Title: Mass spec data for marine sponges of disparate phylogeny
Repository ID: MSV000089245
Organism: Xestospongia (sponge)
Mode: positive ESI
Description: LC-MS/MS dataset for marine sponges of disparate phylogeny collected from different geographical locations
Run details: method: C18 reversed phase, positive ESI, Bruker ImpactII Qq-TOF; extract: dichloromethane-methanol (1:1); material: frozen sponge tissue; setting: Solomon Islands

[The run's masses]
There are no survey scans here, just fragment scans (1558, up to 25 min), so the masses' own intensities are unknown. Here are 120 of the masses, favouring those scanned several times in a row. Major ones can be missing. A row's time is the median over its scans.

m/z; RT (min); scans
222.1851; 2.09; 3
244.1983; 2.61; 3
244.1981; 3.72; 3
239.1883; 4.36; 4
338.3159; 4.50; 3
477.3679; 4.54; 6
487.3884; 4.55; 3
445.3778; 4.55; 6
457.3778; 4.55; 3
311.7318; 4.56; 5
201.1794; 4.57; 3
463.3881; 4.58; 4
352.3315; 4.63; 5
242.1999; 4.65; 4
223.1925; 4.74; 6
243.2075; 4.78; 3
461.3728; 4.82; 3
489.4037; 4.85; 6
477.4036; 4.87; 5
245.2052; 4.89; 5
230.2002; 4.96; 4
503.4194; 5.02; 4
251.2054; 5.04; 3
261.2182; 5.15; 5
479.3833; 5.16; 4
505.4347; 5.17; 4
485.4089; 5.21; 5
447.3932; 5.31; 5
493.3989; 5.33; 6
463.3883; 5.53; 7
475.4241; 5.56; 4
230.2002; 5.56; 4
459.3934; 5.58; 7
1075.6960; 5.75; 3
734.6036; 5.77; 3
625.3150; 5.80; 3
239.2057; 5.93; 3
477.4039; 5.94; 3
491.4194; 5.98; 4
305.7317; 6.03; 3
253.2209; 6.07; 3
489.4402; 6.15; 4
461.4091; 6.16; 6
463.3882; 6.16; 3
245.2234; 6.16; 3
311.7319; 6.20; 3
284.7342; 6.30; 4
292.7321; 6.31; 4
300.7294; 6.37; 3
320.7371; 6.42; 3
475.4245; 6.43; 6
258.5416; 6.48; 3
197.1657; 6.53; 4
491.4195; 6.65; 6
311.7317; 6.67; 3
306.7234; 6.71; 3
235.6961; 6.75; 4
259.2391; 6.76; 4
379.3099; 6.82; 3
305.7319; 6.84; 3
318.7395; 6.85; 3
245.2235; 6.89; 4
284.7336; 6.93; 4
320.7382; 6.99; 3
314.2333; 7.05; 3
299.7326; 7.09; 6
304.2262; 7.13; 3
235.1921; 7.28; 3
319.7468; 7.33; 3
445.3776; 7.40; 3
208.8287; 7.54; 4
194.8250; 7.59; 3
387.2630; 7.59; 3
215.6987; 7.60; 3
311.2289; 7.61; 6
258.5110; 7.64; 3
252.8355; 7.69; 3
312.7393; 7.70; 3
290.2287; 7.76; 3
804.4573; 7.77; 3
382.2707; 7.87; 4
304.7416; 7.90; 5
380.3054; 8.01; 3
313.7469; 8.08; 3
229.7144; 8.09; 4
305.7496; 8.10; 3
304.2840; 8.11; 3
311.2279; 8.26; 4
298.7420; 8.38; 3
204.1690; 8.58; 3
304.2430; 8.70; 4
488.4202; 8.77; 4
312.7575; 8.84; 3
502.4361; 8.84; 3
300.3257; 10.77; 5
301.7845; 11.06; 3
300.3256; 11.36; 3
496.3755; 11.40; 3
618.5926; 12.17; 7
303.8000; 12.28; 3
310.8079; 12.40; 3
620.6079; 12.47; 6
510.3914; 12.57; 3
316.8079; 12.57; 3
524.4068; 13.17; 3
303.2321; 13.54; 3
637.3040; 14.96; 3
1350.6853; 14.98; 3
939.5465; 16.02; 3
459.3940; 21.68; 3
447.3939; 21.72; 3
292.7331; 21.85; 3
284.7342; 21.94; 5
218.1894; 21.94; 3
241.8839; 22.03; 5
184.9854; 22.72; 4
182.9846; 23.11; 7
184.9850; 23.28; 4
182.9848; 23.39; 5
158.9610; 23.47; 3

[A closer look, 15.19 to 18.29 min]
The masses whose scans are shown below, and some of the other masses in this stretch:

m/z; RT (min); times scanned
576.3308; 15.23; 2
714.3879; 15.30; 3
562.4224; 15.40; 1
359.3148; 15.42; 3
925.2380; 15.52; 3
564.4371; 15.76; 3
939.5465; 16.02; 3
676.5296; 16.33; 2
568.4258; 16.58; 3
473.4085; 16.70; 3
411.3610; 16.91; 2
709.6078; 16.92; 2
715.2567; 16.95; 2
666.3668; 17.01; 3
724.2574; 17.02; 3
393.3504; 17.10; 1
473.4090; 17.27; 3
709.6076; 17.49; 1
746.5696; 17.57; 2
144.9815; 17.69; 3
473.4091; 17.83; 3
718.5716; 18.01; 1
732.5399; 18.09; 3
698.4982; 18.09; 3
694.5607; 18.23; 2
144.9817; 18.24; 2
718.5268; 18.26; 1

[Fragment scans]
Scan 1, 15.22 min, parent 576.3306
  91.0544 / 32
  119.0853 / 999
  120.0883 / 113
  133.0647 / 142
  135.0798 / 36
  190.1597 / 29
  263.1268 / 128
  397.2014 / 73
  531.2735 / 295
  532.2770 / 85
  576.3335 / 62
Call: Precursor loses C2H7N to 531.2735. By mass alone: 119.0853 C9H11+.

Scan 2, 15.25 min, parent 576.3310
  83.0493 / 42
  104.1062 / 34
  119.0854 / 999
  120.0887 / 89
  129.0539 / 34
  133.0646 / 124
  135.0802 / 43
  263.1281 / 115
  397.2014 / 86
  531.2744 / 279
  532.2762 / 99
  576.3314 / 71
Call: Precursor loses C2H7N to 531.2744. By mass alone: 119.0854 C9H11+.

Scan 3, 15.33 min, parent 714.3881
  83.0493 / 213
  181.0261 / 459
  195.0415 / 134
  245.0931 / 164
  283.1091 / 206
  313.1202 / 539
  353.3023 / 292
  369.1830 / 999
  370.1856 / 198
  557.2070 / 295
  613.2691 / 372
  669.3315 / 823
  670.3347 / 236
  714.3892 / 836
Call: Precursor loses C2H7N to 669.3315.

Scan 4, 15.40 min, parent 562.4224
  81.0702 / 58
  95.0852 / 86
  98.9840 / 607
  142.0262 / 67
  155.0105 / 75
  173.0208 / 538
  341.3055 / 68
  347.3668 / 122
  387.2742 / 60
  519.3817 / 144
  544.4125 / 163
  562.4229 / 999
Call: A weak lead: LPE O-25:2, C30H60NO6P, [M+H]+. (p = 0.69).
Fragment ions:
81.0702: C6H9+
95.0852: C7H11+
98.9840: H4O4P+
142.0262: C2H9NO4P+
155.0105: C3H8O5P+
173.0208: C3H10O6P+
341.3055: C21H41O3+
347.3668: C25H47+
519.3817: C28H56O6P+ (loss of C2H5N)
544.4125: C30H59NO5P+ (loss of H2O)
562.4229: precursor

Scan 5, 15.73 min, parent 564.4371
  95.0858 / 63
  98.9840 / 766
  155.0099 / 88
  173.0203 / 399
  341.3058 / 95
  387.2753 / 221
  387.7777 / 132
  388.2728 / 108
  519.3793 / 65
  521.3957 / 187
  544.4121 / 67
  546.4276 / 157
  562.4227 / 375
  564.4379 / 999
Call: A weak lead: LPE O-25:1, C30H62NO6P, [M+H]+. (p = 0.56).
Fragment ions:
95.0858: C7H11+
98.9840: H4O4P+
155.0099: C3H8O5P+
173.0203: C3H10O6P+
341.3058: C21H41O3+
519.3793: C28H56O6P+ (loss of C2H7N)
521.3957: C28H58O6P+ (loss of C2H5N)
546.4276: C30H61NO5P+ (loss of H2O)
564.4379: precursor

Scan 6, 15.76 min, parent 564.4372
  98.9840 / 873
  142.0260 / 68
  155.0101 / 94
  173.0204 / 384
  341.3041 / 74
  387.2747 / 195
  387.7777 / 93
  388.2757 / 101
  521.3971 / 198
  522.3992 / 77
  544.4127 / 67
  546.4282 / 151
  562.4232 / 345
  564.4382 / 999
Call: A weak lead: LPE O-25:1, C30H62NO6P, [M+H]+. (p = 0.56).
Fragment ions:
98.9840: H4O4P+
142.0260: C2H9NO4P+
155.0101: C3H8O5P+
173.0204: C3H10O6P+
341.3041: C21H41O3+
521.3971: C28H58O6P+ (loss of C2H5N)
546.4282: C30H61NO5P+ (loss of H2O)
564.4382: precursor

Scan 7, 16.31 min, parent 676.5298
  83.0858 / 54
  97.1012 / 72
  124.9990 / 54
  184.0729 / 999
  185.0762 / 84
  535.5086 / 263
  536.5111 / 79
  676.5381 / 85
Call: Ion formula C37H75NO7P+; adduct and structure open. (p = 1.00). Likely class: Glycerophospholipids.
Fragment ions:
83.0858: C6H11+
97.1012: C7H13+
124.9990: C2H6O4P+
184.0729: C5H15NO4P+
535.5086: C35H67O3+ (loss of C2H8NO4P)

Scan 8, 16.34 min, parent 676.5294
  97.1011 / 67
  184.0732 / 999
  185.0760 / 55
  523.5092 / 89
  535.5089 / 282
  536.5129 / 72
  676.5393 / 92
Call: Ion formula C37H75NO7P+; adduct and structure open. (p = 1.00). Likely class: Glycerophospholipids.
Fragment ions:
97.1011: C7H13+
184.0732: C5H15NO4P+
523.5092: C34H67O3+ (loss of C3H8NO4P)
535.5089: C35H67O3+ (loss of C2H8NO4P)

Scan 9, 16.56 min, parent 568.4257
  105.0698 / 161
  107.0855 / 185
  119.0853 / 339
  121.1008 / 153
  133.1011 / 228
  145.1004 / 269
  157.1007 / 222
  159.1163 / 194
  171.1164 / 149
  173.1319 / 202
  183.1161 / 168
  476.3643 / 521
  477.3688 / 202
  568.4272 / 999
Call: By mass alone: 171.1164 C13H15+, 159.1163 C12H15+, 157.1007 C12H13+, 133.1011 C10H13+, 121.1008 C9H13+, 119.0853 C9H11+, 107.0855 C8H11+, 105.0698 C8H9+.

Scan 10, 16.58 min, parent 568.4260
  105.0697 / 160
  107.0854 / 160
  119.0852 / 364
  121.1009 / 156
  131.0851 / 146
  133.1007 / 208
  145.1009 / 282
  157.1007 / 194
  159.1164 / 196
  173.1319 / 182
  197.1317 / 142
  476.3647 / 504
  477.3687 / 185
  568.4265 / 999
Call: By mass alone: 159.1164 C12H15+, 157.1007 C12H13+, 145.1009 C11H13+, 133.1007 C10H13+, 131.0851 C10H11+, 121.1009 C9H13+, 119.0852 C9H11+, 107.0854 C8H11+, 105.0697 C8H9+.

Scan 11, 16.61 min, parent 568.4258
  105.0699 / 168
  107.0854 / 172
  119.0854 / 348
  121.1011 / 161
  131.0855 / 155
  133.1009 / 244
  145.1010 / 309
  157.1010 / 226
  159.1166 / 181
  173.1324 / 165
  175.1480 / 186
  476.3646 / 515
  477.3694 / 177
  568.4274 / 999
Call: By mass alone: 173.1324 C13H17+, 159.1166 C12H15+, 157.1010 C12H13+, 145.1010 C11H13+, 133.1009 C10H13+, 131.0855 C10H11+, 121.1011 C9H13+, 119.0854 C9H11+, 107.0854 C8H11+, 105.0699 C8H9+.

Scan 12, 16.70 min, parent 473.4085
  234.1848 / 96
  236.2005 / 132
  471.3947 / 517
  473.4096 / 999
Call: Likely formula C30H52N2O2 ([M+H]+, ion C30H53N2O2+).

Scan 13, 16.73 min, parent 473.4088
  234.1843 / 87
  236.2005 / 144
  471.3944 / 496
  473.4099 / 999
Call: Likely formula C30H52N2O2 ([M+H]+, ion C30H53N2O2+).

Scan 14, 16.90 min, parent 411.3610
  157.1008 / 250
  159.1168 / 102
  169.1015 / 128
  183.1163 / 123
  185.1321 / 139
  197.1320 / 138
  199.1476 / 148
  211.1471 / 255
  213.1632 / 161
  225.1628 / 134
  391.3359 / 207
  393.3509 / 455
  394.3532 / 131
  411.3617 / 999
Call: Ion formula C29H47O+; adduct and structure open. (p = 0.99). Likely class: Steroids and steroid derivatives.
Fragment ions:
157.1008: C12H13+
159.1168: C12H15+
169.1015: C13H13+
183.1163: C14H15+
185.1321: C14H17+
197.1320: C15H17+
199.1476: C15H19+
211.1471: C16H19+
213.1632: C16H21+ (loss of C13H26O)
225.1628: C17H21+ (loss of C12H26O)
393.3509: C29H45+ (loss of H2O)
411.3617: precursor

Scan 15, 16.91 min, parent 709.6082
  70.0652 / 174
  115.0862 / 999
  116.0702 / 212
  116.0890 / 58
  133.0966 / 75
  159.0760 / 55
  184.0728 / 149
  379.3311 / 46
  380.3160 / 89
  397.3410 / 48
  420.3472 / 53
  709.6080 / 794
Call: Tentative composition C42H81N2O6+. (p = 0.65).
Fragment ions:
70.0652: C4H8N+
115.0862: C5H11N2O+
116.0702: C5H10NO2+
133.0966: C5H13N2O2+
159.0760: C6H11N2O3+
379.3311: C23H43N2O2+
380.3160: C23H42NO3+
397.3410: C23H45N2O3+
420.3472: C26H46NO3+
709.6080: precursor
Structure candidates for C42H80N2O6 [M+H]+, most likely first:
CCCCCCCCCCCCCCCC(CC(=O)NC(CCCN)C(=O)O)OC(=O)CC(O)CCCCCCCC1CC1CCCCCC, p=44%
other, p=56%

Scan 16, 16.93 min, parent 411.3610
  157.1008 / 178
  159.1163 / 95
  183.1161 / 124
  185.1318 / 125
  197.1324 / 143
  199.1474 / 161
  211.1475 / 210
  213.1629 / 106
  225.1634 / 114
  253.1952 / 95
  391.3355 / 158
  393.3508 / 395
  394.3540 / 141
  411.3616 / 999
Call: Ion formula C29H47O+; adduct and structure open. (p = 0.99). Likely class: Steroids and steroid derivatives.
Fragment ions:
157.1008: C12H13+
159.1163: C12H15+
183.1161: C14H15+
185.1318: C14H17+
197.1324: C15H17+
199.1474: C15H19+
211.1475: C16H19+
213.1629: C16H21+ (loss of C13H26O)
225.1634: C17H21+ (loss of C12H26O)
253.1952: C19H25+ (loss of C10H22O)
393.3508: C29H45+ (loss of H2O)
411.3616: precursor

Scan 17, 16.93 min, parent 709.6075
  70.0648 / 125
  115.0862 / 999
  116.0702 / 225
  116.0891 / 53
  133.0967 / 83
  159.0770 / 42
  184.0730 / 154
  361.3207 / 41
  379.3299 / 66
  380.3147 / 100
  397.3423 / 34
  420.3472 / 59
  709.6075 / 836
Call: Tentative composition C42H81N2O6+. (p = 0.65).
Fragment ions:
70.0648: C4H8N+
115.0862: C5H11N2O+
116.0702: C5H10NO2+
133.0967: C5H13N2O2+
159.0770: C6H11N2O3+
361.3207: C23H41N2O+
379.3299: C23H43N2O2+
380.3147: C23H42NO3+
420.3472: C26H46NO3+
709.6075: precursor
Structure candidates for C42H80N2O6 [M+H]+, most likely first:
CCCCCCCCCCCCCCCC(CC(=O)NC(CCCN)C(=O)O)OC(=O)CC(O)CCCCCCCC1CC1CCCCCC, p=44%
other, p=56%

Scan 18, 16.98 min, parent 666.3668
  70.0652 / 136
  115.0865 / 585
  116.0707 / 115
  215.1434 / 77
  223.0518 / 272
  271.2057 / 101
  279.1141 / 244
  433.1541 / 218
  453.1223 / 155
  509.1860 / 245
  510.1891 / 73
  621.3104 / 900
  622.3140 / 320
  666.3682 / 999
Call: Precursor loses C2H7N to 621.3104. By mass alone: 116.0707 C5H10NO2+, 115.0865 C5H11N2O+, 70.0652 C4H8N+.

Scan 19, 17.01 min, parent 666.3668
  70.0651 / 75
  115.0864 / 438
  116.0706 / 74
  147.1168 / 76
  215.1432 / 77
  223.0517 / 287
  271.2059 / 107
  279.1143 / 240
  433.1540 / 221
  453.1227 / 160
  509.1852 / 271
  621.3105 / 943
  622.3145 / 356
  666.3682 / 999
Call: Precursor loses C2H7N to 621.3105. By mass alone: 147.1168 C11H15+, 116.0706 C5H10NO2+, 115.0864 C5H11N2O+, 70.0651 C4H8N+.

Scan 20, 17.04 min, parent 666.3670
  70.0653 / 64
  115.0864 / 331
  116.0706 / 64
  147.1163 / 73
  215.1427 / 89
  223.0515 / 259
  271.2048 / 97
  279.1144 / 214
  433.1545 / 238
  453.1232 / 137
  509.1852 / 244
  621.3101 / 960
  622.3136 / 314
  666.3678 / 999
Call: Precursor loses C2H7N to 621.3101. By mass alone: 147.1163 C11H15+, 116.0706 C5H10NO2+, 115.0864 C5H11N2O+, 70.0653 C4H8N+.

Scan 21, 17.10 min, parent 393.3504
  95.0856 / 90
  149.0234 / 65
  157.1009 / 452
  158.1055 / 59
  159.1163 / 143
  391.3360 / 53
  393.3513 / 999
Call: Tentative composition C29H45+. This scan alone may not settle the call. (p = 0.74).
Fragment ions:
95.0856: C7H11+
157.1009: C12H13+
159.1163: C12H15+
393.3513: precursor

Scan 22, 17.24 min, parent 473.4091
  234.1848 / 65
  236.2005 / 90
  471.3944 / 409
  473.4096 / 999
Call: Likely formula C30H52N2O2 ([M+H]+, ion C30H53N2O2+).

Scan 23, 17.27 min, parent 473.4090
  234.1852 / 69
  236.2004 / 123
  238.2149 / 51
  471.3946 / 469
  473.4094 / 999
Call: Likely formula C30H52N2O2 ([M+H]+, ion C30H53N2O2+).

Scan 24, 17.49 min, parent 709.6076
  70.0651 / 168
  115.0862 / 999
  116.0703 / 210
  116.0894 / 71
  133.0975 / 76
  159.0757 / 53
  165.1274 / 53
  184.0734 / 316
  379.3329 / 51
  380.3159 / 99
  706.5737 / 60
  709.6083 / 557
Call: By mass alone: 116.0703 C5H10NO2+, 115.0862 C5H11N2O+, 70.0651 C4H8N+. Ranked ion formulas (unconfirmed): C42H81N2O6+, score 0.22.

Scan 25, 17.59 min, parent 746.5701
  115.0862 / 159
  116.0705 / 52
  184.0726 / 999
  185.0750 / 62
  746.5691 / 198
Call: Lipid PC 33:1 (C41H80NO8P, [M+H]+); chains and positions are not fixed. (p = 0.95).
Fragment ions:
116.0705: C5H10NO2+
184.0726: C5H15NO4P+
746.5691: precursor

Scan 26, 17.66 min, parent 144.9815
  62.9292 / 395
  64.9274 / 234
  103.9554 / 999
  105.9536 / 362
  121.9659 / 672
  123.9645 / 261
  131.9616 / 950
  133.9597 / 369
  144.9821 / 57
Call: Reads as inorganic or metal-containing ion. (p = 0.80)

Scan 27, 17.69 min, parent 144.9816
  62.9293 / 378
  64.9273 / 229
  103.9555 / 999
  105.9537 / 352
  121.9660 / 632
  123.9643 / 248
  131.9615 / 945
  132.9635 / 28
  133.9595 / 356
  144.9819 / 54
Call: Reads as inorganic or metal-containing ion. (p = 0.80)

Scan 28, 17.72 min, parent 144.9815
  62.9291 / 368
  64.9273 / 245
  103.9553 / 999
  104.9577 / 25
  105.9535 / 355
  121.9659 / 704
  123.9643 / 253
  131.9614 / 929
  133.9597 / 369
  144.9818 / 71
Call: Reads as inorganic or metal-containing ion. (p = 0.80)

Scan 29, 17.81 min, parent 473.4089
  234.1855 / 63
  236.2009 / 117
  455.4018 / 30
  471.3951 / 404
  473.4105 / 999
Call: Likely formula C30H52N2O2 ([M+H]+, ion C30H53N2O2+).

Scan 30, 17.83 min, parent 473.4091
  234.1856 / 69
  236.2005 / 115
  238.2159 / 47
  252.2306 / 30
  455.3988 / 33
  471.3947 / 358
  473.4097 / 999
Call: Likely formula C30H52N2O2 ([M+H]+, ion C30H53N2O2+).

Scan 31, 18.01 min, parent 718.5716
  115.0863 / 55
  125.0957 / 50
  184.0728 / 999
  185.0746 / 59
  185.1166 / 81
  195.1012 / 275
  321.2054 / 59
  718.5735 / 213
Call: Lipid: PC O-32:1 (C40H80NO7P, [M+H]+). Sum composition; the individual chains are not resolved.
Fragment ions:
125.0957: C8H13O+
184.0728: C5H15NO4P+
185.1166: C10H17O3+
195.1012: C11H15O3+
321.2054: C19H29O4+
718.5735: precursor

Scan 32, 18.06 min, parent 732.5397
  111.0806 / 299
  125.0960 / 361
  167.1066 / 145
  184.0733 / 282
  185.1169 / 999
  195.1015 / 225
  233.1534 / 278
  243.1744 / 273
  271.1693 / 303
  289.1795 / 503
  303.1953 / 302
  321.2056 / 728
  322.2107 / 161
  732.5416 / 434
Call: Tentative composition C40H77NO8P+. What was isolated is the M+2 isotope of that ion. (p = 0.53)

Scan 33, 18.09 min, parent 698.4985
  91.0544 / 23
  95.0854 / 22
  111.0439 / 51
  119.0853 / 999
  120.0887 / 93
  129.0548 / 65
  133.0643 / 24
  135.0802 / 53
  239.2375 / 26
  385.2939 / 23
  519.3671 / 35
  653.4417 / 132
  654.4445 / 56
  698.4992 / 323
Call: Precursor loses C2H7N to 653.4417. By mass alone: 119.0853 C9H11+. Ranked ion formulas (unconfirmed): C42H68NO7+, score 0.50.

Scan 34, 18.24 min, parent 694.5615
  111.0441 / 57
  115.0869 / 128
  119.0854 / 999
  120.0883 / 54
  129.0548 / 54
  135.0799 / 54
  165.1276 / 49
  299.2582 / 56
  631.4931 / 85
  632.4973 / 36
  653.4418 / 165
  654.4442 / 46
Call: By mass alone: 119.0854 C9H11+, 115.0869 C5H11N2O+.

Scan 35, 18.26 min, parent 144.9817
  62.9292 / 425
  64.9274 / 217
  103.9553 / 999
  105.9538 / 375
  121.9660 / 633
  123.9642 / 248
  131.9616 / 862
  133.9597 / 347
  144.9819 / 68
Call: Reads as inorganic or metal-containing ion. (p = 0.80)

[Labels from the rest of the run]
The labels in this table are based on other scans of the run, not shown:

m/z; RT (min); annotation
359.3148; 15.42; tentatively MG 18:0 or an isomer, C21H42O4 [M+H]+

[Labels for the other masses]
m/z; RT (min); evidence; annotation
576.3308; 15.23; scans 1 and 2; unlabelled
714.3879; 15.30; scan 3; unlabelled
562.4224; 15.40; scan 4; tentatively LPE O-25:2, C30H60NO6P [M+H]+
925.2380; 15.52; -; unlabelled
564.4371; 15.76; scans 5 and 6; tentatively LPE O-25:1, C30H62NO6P [M+H]+
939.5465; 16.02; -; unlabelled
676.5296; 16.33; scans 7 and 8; C37H75NO7P+
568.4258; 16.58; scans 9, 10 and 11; unlabelled
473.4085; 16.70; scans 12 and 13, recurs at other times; probably C30H52N2O2 [M+H]+ (perhaps background, or a peak's tail)
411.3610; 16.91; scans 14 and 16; C29H47O+
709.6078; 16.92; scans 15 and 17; tentatively C42H81N2O6+
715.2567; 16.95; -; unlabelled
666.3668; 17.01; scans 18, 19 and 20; unlabelled
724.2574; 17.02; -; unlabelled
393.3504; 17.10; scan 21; tentatively C29H45+
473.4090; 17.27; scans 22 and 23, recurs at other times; probably C30H52N2O2 [M+H]+ (perhaps background, or a peak's tail)
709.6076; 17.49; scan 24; unlabelled
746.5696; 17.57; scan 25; PC 33:1, C41H80NO8P [M+H]+
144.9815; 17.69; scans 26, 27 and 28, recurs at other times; probably an inorganic or metal-containing ion (perhaps background, or a peak's tail)
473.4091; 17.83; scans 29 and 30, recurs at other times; probably C30H52N2O2 [M+H]+ (perhaps background, or a peak's tail)
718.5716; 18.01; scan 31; PC O-32:1, C40H80NO7P [M+H]+
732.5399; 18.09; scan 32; perhaps an isotope peak of C40H77NO8P+
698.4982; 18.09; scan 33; unlabelled
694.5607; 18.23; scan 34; unlabelled
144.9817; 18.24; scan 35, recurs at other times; probably an inorganic or metal-containing ion (perhaps background, or a peak's tail)
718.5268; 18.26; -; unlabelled